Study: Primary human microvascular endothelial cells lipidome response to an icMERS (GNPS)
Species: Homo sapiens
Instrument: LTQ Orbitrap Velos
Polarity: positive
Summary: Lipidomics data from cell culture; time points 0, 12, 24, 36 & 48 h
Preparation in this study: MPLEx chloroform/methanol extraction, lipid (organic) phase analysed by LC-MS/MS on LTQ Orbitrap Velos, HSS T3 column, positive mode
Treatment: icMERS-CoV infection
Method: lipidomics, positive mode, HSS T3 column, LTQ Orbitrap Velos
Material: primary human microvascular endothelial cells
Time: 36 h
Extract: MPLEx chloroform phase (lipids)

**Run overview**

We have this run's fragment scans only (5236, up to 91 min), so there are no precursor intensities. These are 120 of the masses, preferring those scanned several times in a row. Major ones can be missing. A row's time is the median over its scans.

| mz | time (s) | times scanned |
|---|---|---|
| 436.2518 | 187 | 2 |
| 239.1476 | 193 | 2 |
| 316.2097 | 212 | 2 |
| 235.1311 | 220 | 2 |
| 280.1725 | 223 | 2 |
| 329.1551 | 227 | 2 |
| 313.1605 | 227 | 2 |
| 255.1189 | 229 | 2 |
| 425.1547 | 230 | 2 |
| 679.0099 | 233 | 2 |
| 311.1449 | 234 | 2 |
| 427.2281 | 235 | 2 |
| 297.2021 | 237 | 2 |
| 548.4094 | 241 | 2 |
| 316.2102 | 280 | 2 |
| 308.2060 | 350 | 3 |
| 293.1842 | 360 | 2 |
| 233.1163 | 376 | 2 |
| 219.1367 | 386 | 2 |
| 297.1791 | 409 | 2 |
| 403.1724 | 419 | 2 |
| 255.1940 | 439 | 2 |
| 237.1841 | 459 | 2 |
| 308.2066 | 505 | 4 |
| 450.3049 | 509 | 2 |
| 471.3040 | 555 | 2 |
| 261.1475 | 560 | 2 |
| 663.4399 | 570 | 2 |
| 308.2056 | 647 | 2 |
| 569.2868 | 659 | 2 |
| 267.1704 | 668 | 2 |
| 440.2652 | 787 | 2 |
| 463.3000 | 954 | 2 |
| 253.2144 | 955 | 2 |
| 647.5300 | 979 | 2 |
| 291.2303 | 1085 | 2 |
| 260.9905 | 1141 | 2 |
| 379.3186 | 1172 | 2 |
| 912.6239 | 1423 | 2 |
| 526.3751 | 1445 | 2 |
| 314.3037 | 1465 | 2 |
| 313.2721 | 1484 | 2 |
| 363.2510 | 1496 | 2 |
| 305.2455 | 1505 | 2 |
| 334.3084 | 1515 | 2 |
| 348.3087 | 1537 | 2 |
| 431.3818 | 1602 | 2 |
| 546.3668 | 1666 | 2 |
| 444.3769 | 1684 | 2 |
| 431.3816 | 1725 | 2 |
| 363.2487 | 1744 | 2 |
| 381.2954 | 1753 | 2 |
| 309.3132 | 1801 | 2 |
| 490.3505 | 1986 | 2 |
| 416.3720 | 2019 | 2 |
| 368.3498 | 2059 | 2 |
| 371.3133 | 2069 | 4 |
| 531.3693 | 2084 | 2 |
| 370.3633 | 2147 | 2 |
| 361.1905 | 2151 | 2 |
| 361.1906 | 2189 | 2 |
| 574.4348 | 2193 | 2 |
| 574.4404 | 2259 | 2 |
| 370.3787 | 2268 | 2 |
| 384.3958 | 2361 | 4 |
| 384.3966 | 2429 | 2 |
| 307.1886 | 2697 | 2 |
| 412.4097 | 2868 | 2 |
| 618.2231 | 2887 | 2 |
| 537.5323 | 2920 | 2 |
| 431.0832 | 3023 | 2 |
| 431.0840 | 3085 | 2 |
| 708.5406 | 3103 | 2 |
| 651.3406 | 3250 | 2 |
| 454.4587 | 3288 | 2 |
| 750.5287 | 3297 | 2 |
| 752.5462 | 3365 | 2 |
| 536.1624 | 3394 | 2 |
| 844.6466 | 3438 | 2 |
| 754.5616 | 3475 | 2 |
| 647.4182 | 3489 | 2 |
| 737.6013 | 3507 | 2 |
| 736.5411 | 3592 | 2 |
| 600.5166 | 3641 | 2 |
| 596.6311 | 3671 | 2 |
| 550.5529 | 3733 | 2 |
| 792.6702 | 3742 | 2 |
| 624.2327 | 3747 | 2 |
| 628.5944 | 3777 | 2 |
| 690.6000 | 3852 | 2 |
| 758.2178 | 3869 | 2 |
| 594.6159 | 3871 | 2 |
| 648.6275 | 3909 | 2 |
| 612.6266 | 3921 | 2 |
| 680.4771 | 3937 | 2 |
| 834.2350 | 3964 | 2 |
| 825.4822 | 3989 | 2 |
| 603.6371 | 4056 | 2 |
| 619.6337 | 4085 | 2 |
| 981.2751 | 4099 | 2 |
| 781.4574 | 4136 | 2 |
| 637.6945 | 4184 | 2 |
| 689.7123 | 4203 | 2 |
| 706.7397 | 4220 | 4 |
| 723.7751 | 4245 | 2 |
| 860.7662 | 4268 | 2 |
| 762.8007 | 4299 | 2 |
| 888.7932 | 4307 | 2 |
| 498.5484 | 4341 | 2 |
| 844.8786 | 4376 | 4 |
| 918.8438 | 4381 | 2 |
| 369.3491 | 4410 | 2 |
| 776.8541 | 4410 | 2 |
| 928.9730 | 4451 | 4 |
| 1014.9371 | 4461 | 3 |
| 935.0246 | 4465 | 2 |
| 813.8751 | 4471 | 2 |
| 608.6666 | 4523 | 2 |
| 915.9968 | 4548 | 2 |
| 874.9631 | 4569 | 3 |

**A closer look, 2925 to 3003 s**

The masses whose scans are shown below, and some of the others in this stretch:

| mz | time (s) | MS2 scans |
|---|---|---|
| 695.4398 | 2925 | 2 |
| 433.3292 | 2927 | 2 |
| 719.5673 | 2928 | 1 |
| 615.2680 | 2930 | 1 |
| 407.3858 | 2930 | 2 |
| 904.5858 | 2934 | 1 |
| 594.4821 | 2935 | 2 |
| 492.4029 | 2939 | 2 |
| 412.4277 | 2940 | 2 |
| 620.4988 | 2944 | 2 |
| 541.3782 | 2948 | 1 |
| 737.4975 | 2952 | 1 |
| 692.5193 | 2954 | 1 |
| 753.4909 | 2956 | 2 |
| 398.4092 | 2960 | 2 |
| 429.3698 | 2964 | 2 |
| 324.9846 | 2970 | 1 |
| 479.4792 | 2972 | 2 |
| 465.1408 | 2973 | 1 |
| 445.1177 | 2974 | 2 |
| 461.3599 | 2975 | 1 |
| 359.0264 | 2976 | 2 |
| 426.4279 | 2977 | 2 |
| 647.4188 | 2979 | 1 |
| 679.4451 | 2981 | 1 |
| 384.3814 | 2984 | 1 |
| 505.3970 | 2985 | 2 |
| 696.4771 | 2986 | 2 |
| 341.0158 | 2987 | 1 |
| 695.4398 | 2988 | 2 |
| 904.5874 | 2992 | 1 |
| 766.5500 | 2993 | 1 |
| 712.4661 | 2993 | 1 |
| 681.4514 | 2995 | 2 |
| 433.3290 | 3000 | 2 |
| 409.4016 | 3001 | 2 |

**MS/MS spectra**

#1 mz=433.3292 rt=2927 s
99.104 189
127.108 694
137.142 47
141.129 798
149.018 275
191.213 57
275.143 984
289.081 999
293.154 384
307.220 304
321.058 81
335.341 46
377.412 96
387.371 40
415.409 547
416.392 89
The ion is C27H45O4+. A better scan would help confirm this. Some main peaks are unassigned, so the spectrum may be mixed.

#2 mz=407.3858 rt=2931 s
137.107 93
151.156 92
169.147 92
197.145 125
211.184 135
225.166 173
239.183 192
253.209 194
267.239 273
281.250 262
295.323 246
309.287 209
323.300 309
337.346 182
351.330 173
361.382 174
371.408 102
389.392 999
The ion is C27H51O2+. A better scan would help confirm this. Some main peaks are unassigned, so the spectrum may be mixed.

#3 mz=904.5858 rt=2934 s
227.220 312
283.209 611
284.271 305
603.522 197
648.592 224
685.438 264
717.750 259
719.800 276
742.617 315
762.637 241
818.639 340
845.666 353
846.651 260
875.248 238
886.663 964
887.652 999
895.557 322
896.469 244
Best ion formula, uncertain: C47H87NO13P+. Some main peaks are unassigned, so the spectrum may be mixed.

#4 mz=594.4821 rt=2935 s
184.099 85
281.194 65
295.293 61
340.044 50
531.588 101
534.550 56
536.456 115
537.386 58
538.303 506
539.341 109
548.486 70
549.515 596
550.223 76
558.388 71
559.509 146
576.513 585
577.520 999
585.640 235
The ion is C32H69NO6P+. A better scan would help confirm this. Some main peaks are unassigned, so the spectrum may be mixed.

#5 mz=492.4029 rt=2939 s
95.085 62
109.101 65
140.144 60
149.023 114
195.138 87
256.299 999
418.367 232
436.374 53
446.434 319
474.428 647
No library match. No confident formula. Low-mass fragments fit 109.101 C8H13+, 95.085 C7H11+.

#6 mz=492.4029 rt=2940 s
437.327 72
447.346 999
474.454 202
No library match. Candidate ion formulas, none certain: C30H54NO4+, score 0.52. If right, neutral C30H53NO4, [M+H]+. Neutral losses: C2H7N to 447.346.

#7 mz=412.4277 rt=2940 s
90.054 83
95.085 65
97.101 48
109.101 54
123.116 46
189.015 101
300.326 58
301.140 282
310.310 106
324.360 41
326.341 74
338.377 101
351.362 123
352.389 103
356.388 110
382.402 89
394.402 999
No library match. No confident formula. Low-mass fragments fit 109.101 C8H13+, 95.085 C7H11+, 90.054 C3H8NO2+.

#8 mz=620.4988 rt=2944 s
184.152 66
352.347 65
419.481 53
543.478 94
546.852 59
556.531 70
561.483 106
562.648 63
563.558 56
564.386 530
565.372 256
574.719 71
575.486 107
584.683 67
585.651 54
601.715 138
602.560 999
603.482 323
The ion is C34H71NO6P+. A better scan would help confirm this.

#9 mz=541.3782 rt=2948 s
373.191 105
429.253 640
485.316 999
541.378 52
Best ion formula, uncertain: C34H54O3P+. Confidence 0.52.
Peaks:
  541.378: C34H54O3P+ (precursor)
  485.316: C30H46O3P+ (loss of C4H8)
  429.253: C26H38O3P+
  373.191: C22H30O3P+

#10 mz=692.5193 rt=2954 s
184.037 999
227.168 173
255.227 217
C37H75NO8P+; most likely C37H74NO8P as [M+H]+. No structure assigned. A better scan would help confirm this. Confidence 0.85.
Peaks:
  184.037: C4H11NO5P+

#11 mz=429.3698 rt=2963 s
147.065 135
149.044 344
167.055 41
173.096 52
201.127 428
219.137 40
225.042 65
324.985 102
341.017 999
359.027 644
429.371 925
Likely siloxane background ion. Confidence 0.95.

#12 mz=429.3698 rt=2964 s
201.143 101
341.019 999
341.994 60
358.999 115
Likely siloxane background ion. A better scan would help confirm this. Confidence 0.93.

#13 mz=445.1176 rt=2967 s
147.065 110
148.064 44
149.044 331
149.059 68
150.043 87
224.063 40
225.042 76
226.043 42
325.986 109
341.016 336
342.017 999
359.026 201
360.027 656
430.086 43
Likely siloxane background ion. A better scan would help confirm this. Confidence 0.93.

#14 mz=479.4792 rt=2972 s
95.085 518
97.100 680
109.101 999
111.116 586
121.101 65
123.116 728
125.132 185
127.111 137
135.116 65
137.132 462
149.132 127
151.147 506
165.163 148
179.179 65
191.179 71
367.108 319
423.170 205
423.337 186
Tentatively the lipid FA 32:1 (C32H62O2, [M+H]+). A better scan would help confirm this. Confidence 0.54.
Peaks:
  191.179: C14H23+
  179.179: C13H23+
  165.163: C12H21+
  151.147: C11H19+
  149.132: C11H17+
  137.132: C10H17+
  135.116: C10H15+
  127.111: C8H15O+
  125.132: C9H17+
  123.116: C9H15+
  121.101: C9H13+
  111.116: C8H15+
  109.101: C8H13+
  97.100: C7H13+
  95.085: C7H11+

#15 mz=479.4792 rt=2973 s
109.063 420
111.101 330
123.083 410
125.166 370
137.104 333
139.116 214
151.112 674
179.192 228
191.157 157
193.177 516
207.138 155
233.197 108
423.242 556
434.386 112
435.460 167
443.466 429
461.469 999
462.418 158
Best ion formula, uncertain: C32H63O2+. Some main peaks are unassigned, so the spectrum may be mixed.

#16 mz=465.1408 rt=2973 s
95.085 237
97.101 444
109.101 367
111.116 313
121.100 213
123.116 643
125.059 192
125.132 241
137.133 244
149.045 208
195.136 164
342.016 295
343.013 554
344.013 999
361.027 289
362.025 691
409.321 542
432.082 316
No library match. No confident formula. Low-mass fragments fit 137.133 C10H17+, 125.132 C9H17+, 123.116 C9H15+, 121.100 C9H13+, 111.116 C8H15+, 109.101 C8H13+, 97.101 C7H13+, 95.085 C7H11+.

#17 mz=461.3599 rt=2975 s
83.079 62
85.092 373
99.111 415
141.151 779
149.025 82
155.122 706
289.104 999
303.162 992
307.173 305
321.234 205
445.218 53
Best ion formula, uncertain: C29H49O4+. A better scan would help confirm this. Some main peaks are unassigned, so the spectrum may be mixed.

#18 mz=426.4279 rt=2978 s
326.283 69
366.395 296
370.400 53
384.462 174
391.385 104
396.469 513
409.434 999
Best ion formula, uncertain: C27H56NO2+. A better scan would help confirm this. Some main peaks are unassigned, so the spectrum may be mixed.

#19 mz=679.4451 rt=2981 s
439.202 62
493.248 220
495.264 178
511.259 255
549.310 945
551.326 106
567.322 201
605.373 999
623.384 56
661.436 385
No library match. Candidate ion formulas, none certain: C42H64O5P+, score 0.41; C49H59O2+, score 0.39; C32H63N4O11+, score 0.15. Neutral losses: H2O to 661.436.

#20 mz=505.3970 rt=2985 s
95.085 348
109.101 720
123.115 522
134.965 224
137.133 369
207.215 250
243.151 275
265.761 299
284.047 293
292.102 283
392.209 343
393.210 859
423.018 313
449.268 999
Best ion formula, uncertain: C30H53N2O4+. A better scan would help confirm this.

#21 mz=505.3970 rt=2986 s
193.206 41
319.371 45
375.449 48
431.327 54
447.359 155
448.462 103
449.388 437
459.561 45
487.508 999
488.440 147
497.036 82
Best ion formula, uncertain: C30H53N2O4+. A better scan would help confirm this.

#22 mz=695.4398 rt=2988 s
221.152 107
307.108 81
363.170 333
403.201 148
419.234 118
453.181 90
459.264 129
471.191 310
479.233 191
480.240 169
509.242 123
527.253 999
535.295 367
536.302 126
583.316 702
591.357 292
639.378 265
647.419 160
Best ion formula, uncertain: C42H64O6P+. Confidence 0.53.
Peaks:
  647.419: C41H60O4P+ (loss of CH4O2)
  639.378: C38H56O6P+ (loss of C4H8)
  591.357: C37H52O4P+
  583.316: C34H48O6P+
  536.302: C33H45O4P+•
  535.295: C33H44O4P+
  527.253: C30H40O6P+
  509.242: C30H38O5P+
  480.240: C29H37O4P+•
  479.233: C29H36O4P+
  471.191: C26H32O6P+
  459.264: C27H40O4P+
  453.181: C26H30O5P+
  419.234: C24H36O4P+
  403.201: C23H32O4P+
  363.170: C20H28O4P+
  307.108: C16H20O4P+
  221.152: C14H21O2+

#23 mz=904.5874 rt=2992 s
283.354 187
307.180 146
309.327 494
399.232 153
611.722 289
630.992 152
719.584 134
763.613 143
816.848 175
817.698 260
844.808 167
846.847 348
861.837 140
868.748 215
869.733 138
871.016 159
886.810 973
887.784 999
Best ion formula, uncertain: C47H87NO13P+. Some main peaks are unassigned, so the spectrum may be mixed.

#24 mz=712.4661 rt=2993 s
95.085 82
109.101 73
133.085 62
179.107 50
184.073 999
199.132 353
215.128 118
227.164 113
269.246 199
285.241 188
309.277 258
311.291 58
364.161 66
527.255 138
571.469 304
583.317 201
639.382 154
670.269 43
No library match. No confident formula. Low-mass fragments fit 109.101 C8H13+, 95.085 C7H11+.

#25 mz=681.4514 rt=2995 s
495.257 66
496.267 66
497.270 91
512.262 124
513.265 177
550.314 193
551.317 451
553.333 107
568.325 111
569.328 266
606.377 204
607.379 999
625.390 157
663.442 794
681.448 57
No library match. Candidate ion formulas, none certain: C38H65O10+, score 0.82. If right, neutral C38H64O10, [M+H]+. If C38H65O10+: fragments: 663.442 C38H63O9+, 625.390 C34H57O10+, 607.379 C34H55O9+, 569.328 C30H49O10+, 553.333 C30H49O9+, 551.317 C30H47O9+, 513.265 C26H41O10+, 497.270 C26H41O9+, 495.257 C26H39O9+. Neutral losses: H2O to 663.442, C4H8 to 625.390.

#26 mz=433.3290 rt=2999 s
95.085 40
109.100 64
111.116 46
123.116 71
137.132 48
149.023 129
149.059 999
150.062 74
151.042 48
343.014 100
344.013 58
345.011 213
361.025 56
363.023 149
Best ion formula, uncertain: C27H45O4+. Confidence 0.51.
Peaks:
  149.059: C9H9O2+
  149.023: C8H5O3+
  137.132: C10H17+
  123.116: C9H15+
  111.116: C8H15+
  109.100: C8H13+
  95.085: C7H11+

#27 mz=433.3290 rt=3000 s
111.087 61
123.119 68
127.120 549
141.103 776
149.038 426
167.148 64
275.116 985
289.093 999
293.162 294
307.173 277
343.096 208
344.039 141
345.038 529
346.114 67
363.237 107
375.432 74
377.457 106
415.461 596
Best ion formula, uncertain: C27H45O4+. A better scan would help confirm this.

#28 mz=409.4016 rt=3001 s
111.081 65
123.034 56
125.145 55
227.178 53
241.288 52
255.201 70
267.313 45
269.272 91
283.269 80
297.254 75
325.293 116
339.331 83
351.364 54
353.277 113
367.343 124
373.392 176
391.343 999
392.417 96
The ion is C27H53O2+. A better scan would help confirm this. Some main peaks are unassigned, so the spectrum may be mixed.

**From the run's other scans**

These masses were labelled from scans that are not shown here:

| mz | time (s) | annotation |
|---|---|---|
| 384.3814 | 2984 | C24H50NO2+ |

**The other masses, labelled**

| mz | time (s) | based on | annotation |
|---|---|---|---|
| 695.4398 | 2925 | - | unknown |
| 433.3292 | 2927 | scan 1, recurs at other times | probably C27H45O4+ (the spectrum may be mixed) (perhaps background, or a peak's tail) |
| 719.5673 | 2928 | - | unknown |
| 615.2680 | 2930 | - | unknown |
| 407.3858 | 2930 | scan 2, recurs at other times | probably C27H51O2+ (the spectrum may be mixed) (perhaps background, or a peak's tail) |
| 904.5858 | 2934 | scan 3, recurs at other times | tentatively C47H87NO13P+ (the spectrum may be mixed) (perhaps background, or a peak's tail) |
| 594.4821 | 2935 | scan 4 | probably C32H69NO6P+ (the spectrum may be mixed) |
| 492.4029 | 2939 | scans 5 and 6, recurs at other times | unknown (perhaps background, or a peak's tail) |
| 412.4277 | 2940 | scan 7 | unknown |
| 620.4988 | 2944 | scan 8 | probably C34H71NO6P+ |
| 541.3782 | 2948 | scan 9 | tentatively C34H54O3P+ |
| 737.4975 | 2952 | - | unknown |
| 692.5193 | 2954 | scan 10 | probably C37H74NO8P [M+H]+ |
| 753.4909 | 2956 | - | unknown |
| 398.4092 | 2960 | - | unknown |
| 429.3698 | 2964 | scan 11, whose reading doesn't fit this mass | unknown |
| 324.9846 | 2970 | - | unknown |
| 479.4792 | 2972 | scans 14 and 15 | tentatively FA 32:1, C32H62O2 [M+H]+ |
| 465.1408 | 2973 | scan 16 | unknown |
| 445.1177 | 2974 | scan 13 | probably a siloxane background ion |
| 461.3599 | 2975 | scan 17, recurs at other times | tentatively C29H49O4+ (the spectrum may be mixed) (perhaps background, or a peak's tail) |
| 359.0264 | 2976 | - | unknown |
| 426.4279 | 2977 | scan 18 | tentatively C27H56NO2+ (the spectrum may be mixed) |
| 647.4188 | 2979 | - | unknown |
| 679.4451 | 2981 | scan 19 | unknown |
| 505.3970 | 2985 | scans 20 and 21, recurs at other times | tentatively C30H53N2O4+ (perhaps background, or a peak's tail) |
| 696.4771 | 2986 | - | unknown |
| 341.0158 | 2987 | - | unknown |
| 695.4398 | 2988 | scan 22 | tentatively C42H64O6P+ |
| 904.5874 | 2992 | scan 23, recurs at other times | tentatively C47H87NO13P+ (the spectrum may be mixed) (perhaps background, or a peak's tail) |
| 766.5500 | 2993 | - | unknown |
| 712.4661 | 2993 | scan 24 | unknown |
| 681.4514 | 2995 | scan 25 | unknown |
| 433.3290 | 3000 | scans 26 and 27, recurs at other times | tentatively C27H45O4+ (perhaps background, or a peak's tail) |
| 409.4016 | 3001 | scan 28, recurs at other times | probably C27H53O2+ (the spectrum may be mixed) (perhaps background, or a peak's tail) |